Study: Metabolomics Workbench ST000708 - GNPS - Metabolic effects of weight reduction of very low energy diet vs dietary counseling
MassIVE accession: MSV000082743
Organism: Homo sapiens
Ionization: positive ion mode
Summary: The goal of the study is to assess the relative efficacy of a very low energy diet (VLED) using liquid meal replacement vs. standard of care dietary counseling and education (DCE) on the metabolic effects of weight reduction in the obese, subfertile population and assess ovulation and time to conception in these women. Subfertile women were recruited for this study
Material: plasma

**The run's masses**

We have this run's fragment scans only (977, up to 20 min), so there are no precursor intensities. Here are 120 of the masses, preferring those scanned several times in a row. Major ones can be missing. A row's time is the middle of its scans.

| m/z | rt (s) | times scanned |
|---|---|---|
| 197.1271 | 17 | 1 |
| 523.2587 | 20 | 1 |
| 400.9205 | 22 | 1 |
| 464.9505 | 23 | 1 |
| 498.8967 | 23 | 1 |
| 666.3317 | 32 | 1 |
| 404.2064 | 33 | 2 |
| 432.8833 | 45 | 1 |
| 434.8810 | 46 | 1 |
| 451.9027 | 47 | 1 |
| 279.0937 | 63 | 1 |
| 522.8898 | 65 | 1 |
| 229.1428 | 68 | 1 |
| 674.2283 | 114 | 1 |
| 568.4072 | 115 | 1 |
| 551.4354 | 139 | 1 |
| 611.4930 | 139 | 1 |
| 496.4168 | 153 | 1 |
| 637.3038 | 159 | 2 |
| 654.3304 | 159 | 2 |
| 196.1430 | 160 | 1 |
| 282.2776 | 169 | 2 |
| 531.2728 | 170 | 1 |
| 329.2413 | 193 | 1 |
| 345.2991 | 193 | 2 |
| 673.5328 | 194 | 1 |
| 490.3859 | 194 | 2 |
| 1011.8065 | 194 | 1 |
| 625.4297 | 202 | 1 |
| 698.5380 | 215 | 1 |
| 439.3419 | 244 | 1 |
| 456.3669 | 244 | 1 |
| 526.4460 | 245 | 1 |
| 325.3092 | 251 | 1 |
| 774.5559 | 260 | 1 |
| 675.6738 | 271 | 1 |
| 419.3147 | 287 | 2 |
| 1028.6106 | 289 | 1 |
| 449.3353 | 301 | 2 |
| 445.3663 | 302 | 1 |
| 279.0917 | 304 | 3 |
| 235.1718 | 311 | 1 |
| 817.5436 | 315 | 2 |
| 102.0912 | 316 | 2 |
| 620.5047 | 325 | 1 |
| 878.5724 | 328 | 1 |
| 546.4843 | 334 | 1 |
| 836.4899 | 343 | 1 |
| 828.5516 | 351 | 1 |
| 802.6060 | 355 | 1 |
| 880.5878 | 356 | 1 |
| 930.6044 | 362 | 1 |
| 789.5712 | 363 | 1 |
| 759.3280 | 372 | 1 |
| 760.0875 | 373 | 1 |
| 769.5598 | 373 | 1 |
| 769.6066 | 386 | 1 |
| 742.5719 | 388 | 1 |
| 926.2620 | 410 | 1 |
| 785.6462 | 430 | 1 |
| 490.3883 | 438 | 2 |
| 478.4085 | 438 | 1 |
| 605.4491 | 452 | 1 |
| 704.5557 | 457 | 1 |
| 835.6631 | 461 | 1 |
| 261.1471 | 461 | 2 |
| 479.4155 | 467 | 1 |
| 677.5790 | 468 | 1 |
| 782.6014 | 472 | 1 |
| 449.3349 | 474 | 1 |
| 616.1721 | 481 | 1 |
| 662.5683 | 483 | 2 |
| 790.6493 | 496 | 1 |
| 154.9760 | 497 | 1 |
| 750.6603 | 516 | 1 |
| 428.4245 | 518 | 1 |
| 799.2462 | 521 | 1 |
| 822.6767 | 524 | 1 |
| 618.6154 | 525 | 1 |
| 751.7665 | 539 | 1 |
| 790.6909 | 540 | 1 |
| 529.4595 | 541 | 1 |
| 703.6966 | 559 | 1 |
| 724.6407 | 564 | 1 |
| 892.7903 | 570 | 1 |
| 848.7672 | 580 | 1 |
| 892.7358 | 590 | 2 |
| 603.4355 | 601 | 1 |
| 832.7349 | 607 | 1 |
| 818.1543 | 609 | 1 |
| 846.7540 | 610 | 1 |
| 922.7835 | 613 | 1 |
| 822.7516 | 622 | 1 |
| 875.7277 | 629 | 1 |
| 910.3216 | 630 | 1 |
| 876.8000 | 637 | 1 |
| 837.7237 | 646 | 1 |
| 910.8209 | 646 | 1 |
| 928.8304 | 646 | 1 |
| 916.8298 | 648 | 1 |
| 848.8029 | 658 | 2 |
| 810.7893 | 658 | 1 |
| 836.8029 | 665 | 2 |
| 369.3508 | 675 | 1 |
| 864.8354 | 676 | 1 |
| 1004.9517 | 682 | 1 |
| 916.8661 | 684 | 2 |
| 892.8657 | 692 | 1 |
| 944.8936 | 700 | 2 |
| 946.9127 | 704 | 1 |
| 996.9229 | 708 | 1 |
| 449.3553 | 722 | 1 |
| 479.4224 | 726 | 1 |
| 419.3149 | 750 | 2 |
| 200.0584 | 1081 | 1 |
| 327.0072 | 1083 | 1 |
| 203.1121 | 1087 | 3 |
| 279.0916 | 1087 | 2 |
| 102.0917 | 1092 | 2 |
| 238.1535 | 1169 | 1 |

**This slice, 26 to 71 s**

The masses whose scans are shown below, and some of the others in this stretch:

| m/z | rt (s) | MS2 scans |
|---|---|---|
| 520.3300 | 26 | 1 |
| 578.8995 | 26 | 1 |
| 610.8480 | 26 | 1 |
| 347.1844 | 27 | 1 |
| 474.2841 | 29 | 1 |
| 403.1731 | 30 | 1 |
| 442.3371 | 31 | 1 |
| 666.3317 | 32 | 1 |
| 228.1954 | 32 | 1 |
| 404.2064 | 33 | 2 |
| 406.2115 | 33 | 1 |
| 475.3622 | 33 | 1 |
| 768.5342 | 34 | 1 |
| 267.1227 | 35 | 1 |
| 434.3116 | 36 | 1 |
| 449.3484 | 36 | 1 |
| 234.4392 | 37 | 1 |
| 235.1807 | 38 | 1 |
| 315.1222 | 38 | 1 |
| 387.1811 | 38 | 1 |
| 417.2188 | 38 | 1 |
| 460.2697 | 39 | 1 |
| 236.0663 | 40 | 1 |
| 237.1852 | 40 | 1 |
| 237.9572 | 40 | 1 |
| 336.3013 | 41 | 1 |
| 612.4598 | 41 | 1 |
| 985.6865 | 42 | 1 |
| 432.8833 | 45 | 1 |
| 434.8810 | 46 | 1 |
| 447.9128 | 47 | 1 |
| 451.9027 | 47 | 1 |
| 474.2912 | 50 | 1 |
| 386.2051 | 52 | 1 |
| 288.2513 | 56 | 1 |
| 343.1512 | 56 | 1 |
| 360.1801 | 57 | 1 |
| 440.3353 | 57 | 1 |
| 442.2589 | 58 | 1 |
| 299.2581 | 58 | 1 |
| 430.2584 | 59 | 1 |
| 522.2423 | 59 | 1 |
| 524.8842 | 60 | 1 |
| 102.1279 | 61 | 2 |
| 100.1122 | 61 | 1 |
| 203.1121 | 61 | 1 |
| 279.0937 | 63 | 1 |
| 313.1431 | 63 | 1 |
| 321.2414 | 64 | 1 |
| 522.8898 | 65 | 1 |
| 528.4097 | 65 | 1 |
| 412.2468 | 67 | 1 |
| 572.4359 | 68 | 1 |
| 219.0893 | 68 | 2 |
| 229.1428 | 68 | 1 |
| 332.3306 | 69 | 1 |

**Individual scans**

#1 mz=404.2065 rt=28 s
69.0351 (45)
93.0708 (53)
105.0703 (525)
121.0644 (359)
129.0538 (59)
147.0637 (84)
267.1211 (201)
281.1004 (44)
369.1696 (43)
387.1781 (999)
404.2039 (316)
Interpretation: Likely formula C22H26O6 ([M+NH4]+, ion C22H30NO6+). Confidence 0.99.
Chance of each structure for C22H26O6 [M+NH4]+: 0.47 Cc1ccc(C2OC3COC(c4ccc(C)cc4)OC3C(C(O)CO)O2)cc1 | 0.06 Cc1cccc(C2OC3COC(c4cccc(C)c4)OC3C(C(O)CO)O2)c1 | 0.05 Cc1ccccc1C1OC2COC(c3ccccc3C)OC2C(C(O)CO)O1 | 0.04 Cc1ccc(C2OCC(C3OC(c4ccc(C)cc4)OC3C(O)CO)O2)cc1 | 0.38 not listed
Peak formulas, by exact mass: 404.2039 C22H30NO6+ precursor | 387.1781 C22H27O6+ (NH3 lost) | 369.1696 C22H25O5+ (H2O + NH3 lost) | 281.1004 C14H17O6+ | 267.1211 C14H19O5+ | 129.0538 C6H9O3+ | 121.0644 C8H9O+ | 105.0703 C8H9+

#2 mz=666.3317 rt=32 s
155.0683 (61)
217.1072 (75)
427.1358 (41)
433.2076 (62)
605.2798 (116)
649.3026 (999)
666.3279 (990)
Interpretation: Likely formula C30H48O15 ([M+NH4]+, ion C30H52NO15+). Confidence 0.72. Likely class: Carboxylic acids and derivatives.
Chance of each structure for C30H48O15 [M+NH4]+: 0.20 O=C1CCCCC(=O)OCCOCCOC(=O)CCCCC(=O)OCCOCCOC(=O)CCCCC(=O)OCCOCCO1 (in silico) | 0.80 not listed
Peak formulas, by exact mass: 666.3279 C30H52NO15+ precursor | 649.3026 C30H49O15+ (NH3 lost) | 605.2798 C28H45O14+ (C2H7NO lost) | 433.2076 C20H33O10+ | 217.1072 C10H17O5+

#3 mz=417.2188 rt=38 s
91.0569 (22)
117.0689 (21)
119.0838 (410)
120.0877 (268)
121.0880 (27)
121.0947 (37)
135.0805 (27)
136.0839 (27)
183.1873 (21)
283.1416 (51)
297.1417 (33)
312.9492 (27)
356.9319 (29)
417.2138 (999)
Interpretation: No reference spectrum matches. No formula scored well. Low-mass fragments fit 135.0805 C9H11O+, 117.0689 C9H9+.

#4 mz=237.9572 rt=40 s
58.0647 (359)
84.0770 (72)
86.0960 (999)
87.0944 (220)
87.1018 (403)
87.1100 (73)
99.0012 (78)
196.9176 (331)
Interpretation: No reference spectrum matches. No formula scored well.

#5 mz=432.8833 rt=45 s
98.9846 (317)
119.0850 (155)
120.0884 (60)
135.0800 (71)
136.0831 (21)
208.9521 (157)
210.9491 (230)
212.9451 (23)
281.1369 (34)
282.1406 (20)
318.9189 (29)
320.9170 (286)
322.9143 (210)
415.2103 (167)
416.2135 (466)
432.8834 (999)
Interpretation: Likely inorganic or metal-containing ion. Confidence 0.80.

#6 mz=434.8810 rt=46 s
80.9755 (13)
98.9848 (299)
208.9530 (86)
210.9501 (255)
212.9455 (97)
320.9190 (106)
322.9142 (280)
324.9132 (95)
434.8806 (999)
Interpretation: Likely inorganic or metal-containing ion. Confidence 0.80.

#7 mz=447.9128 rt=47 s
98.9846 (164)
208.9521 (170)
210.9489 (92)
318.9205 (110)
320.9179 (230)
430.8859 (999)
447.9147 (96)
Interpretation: Likely inorganic or metal-containing ion. Confidence 0.80.

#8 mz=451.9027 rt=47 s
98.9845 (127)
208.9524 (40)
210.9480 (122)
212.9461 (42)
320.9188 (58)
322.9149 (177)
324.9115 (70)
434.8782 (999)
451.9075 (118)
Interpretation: Likely inorganic or metal-containing ion. Confidence 0.80.

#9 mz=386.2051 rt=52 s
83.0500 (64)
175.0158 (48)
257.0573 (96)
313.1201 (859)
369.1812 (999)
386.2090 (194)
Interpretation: Ion formula probably C19H33NO5P+. Confidence 0.57.
Peak formulas, by exact mass: 386.2090 C19H33NO5P+ precursor | 369.1812 C19H30O5P+ (NH3 lost) | 313.1201 C15H22O5P+ (C4H11N lost) | 257.0573 C11H14O5P+ | 175.0158 C6H8O4P+

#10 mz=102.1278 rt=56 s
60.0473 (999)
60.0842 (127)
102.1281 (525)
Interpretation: Ion formula probably C6H16N+.

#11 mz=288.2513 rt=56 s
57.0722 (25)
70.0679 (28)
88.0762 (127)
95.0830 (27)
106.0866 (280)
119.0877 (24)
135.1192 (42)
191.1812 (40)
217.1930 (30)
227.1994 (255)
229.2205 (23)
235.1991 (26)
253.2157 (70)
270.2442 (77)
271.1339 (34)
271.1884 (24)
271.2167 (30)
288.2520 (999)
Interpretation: [M+H]+ of C16H33NO3; a weak lead is Lauryl diethanolamide, CCCCCCCCCCCC(=O)N(CCO)CCO or something close to it. A better scan would help confirm this. Confidence 0.56.
Chance of each structure for C16H33NO3 [M+H]+: 0.46 Lauryl diethanolamide, CCCCCCCCCCCC(=O)N(CCO)CCO | 0.54 not listed
Peak formulas, by exact mass: 288.2520 C16H34NO3+ precursor | 253.2157 C16H29O2+ (H2O + NH3 lost) | 227.1994 C14H27O2+ (C2H7NO lost) | 106.0866 C4H12NO2+ | 88.0762 C4H10NO+

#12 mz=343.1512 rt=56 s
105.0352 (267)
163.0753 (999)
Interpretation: Ion formula probably C20H23O5+. This ion alone may not settle the call. Confidence 0.57.
Peak formulas, by exact mass: 163.0753 C10H11O2+

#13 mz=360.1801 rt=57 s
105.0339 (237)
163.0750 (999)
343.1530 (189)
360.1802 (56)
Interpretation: [M+NH4]+ of C20H22O5; a weak lead is Di(propylene glycol) dibenzoate, CC(COCC(C)OC(=O)c1ccccc1)OC(=O)c1ccccc1 or something close to it. Confidence 0.58.
Chance of each structure for C20H22O5 [M+NH4]+: 0.40 Di(propylene glycol) dibenzoate, CC(COCC(C)OC(=O)c1ccccc1)OC(=O)c1ccccc1 | 0.08 3-(3-benzoyloxypropoxy)propyl benzoate, O=C(OCCCOCCCOC(=O)c1ccccc1)c1ccccc1 | 0.04 2-(2-benzoyloxypropoxy)propyl benzoate, CC(COC(=O)c1ccccc1)OCC(C)OC(=O)c1ccccc1 | 0.03 2-(1-benzoyloxypropan-2-yloxy)propyl benzoate, CC(COC(=O)c1ccccc1)OC(C)COC(=O)c1ccccc1 | 0.45 not listed
Peak formulas, by exact mass: 360.1802 C20H26NO5+ precursor | 343.1530 C20H23O5+ (NH3 lost) | 163.0750 C10H11O2+ | 105.0339 C7H5O+

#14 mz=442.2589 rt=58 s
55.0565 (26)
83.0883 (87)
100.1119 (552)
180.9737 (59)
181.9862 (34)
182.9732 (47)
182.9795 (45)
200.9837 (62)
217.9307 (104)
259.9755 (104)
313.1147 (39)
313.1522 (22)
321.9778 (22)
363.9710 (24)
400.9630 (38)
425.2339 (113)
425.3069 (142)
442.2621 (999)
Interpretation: Ion formula probably C27H32N5O+. Confidence 0.67.
Peak formulas, by exact mass: 442.2621 C27H32N5O+ precursor | 425.2339 C27H29N4O+ (NH3 lost) | 100.1119 C6H14N+

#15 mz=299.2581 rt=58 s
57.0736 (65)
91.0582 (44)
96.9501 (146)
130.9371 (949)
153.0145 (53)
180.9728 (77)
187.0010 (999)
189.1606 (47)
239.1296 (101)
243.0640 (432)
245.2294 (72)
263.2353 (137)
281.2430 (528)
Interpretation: Ion formula probably C18H35O3+. A better scan would help confirm this. Much of the strong signal is not assigned to this ion.

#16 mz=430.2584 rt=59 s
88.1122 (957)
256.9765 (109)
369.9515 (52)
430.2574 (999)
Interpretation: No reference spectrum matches. Candidate ion formulas, none certain: C25H36NO5+, score 0.31. Low-mass fragments fit 88.1122 C5H14N+.

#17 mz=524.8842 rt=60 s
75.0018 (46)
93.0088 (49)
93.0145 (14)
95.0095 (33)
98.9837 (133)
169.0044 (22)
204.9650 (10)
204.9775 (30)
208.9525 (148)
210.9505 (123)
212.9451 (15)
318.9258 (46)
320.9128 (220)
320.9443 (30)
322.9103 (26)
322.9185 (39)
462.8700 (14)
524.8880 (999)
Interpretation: Likely inorganic or metal-containing ion. Confidence 0.80.

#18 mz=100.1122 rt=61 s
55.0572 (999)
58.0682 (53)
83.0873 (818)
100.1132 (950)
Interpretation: Composition C6H14N+; not identified further. A better scan would help confirm this.

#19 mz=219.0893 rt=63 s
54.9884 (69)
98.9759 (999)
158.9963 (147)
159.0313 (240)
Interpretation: Likely metal adduct ion. Confidence 0.71.

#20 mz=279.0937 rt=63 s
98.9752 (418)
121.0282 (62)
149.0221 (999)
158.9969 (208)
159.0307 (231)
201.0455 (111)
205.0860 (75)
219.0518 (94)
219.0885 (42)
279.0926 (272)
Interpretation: Composition C18H16OP+; not identified further. Much of the strong signal is not assigned to this ion.

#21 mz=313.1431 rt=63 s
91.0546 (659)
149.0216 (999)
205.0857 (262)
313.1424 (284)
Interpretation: Composition C19H21O4+; not identified further.

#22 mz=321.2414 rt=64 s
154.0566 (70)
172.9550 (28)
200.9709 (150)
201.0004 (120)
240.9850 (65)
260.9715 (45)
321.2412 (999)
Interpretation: Likely formula C20H32O3 ([M+H]+, ion C20H33O3+).

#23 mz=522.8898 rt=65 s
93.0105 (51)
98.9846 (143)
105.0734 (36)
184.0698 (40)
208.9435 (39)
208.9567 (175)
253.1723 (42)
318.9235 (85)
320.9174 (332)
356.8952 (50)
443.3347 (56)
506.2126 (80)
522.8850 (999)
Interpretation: Likely inorganic or metal-containing ion. Confidence 0.80.

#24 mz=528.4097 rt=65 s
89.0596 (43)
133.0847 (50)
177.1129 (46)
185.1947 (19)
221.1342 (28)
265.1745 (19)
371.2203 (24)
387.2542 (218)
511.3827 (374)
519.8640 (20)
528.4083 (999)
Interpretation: [M+NH4]+ of C26H54O9; a weak lead is CCCCCCCCCCOCCOCCOCCOCCOCCOCCOCCOCCO or something close to it. Confidence 0.57.
Peak formulas, by exact mass: 528.4083 C26H58NO9+ precursor | 511.3827 C26H55O9+ (NH3 lost) | 133.0847 C6H13O3+ | 89.0596 C4H9O2+

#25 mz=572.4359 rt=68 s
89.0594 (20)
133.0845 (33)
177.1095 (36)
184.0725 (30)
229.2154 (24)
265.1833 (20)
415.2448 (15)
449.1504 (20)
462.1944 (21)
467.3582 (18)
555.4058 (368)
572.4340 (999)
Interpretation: Likely formula C28H58O10 ([M+NH4]+, ion C28H62NO10+). Confidence 0.87. Likely class: Organooxygen compounds. A better scan would help confirm this.
Chance of each structure for C28H58O10 [M+NH4]+: 0.42 CCCCCCCCCCOCCOCCOCCOCCOCCOCCOCCOCCOCCO | 0.05 CC(C)CCCCCCCOCCOCCOCCOCCOCCOCCOCCOCCOCCO | 0.53 not listed
Peak formulas, by exact mass: 572.4340 C28H62NO10+ precursor | 555.4058 C28H59O10+ (NH3 lost) | 467.3582 C24H51O8+ | 229.2154 C14H29O2+ | 89.0594 C4H9O2+

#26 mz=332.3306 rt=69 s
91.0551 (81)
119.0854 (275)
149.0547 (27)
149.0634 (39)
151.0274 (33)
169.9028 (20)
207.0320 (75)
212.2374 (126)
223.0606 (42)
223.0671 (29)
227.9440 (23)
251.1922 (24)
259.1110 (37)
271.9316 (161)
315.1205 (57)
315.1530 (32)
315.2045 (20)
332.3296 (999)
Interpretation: Ion formula probably C23H42N+.

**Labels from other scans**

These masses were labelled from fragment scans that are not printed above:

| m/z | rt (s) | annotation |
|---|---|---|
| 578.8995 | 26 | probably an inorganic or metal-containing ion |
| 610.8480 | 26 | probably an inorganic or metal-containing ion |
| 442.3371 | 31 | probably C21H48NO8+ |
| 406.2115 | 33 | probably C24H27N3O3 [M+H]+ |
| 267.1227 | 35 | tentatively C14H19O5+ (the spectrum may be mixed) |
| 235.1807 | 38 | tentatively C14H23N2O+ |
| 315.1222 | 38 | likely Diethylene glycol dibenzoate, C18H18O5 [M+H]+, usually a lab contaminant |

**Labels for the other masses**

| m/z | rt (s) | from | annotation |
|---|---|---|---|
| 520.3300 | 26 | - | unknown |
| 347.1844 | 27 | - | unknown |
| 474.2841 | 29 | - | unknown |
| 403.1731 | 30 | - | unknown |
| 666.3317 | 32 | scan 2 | probably C30H48O15 [M+NH4]+ |
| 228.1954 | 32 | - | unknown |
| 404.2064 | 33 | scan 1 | probably C22H26O6 [M+NH4]+ |
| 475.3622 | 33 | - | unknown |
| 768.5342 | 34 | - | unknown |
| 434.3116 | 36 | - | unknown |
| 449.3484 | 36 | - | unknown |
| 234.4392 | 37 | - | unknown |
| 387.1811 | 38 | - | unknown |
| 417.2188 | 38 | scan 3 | unknown |
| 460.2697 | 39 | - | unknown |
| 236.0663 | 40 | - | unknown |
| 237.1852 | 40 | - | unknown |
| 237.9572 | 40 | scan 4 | unknown |
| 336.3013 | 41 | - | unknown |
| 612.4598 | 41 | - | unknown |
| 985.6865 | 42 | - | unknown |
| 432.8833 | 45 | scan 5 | probably an inorganic or metal-containing ion |
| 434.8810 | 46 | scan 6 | probably an inorganic or metal-containing ion |
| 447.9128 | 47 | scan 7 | probably an inorganic or metal-containing ion |
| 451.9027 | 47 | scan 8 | probably an inorganic or metal-containing ion |
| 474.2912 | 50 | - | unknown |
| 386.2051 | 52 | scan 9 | tentatively C19H33NO5P+ |
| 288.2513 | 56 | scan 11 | tentatively Lauryl diethanolamide or an isomer, C16H33NO3 [M+H]+, usually a lab contaminant |
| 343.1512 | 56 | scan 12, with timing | probably [M+H]+ of the molecule that gives 360.1801 (tentatively Di(propylene glycol) dibenzoate or an isomer), usually a lab contaminant |
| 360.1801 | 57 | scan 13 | tentatively Di(propylene glycol) dibenzoate or an isomer, C20H22O5 [M+NH4]+, usually a lab contaminant |
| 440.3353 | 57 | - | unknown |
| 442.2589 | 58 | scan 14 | tentatively C27H32N5O+ |
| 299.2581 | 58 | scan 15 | tentatively C18H35O3+ (the spectrum may be mixed) |
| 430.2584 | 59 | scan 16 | unknown |
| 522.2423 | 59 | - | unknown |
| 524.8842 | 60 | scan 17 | probably an inorganic or metal-containing ion |
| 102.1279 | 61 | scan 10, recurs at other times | tentatively C6H16N+ (perhaps background, or a peak's tail) |
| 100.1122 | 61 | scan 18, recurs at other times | probably C6H14N+ (perhaps background, or a peak's tail) |
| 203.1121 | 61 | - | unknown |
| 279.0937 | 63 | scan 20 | probably C18H16OP+ (the spectrum may be mixed) |
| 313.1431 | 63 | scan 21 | probably C19H21O4+ |
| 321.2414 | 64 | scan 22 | probably C20H32O3 [M+H]+ |
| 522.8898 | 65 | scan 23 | probably an inorganic or metal-containing ion |
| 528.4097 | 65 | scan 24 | tentatively CCCCCCCCCCOCCOCCOCCOCCOCCOCCOCCOCCO or an isomer, C26H54O9 [M+NH4]+, usually a lab contaminant |
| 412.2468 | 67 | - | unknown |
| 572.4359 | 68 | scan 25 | probably C28H58O10 [M+NH4]+ |
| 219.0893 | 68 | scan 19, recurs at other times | probably a metal adduct ion (perhaps background, or a peak's tail) |
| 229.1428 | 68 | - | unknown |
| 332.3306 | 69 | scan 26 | tentatively C23H42N+ |

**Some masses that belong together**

- At 57 s, 2 masses probably come from one molecule, tentatively Di(propylene glycol) dibenzoate or an isomer (C20H22O5), usually a lab contaminant: 360.1801 [M+NH4]+ and 343.1512 [M+H]+.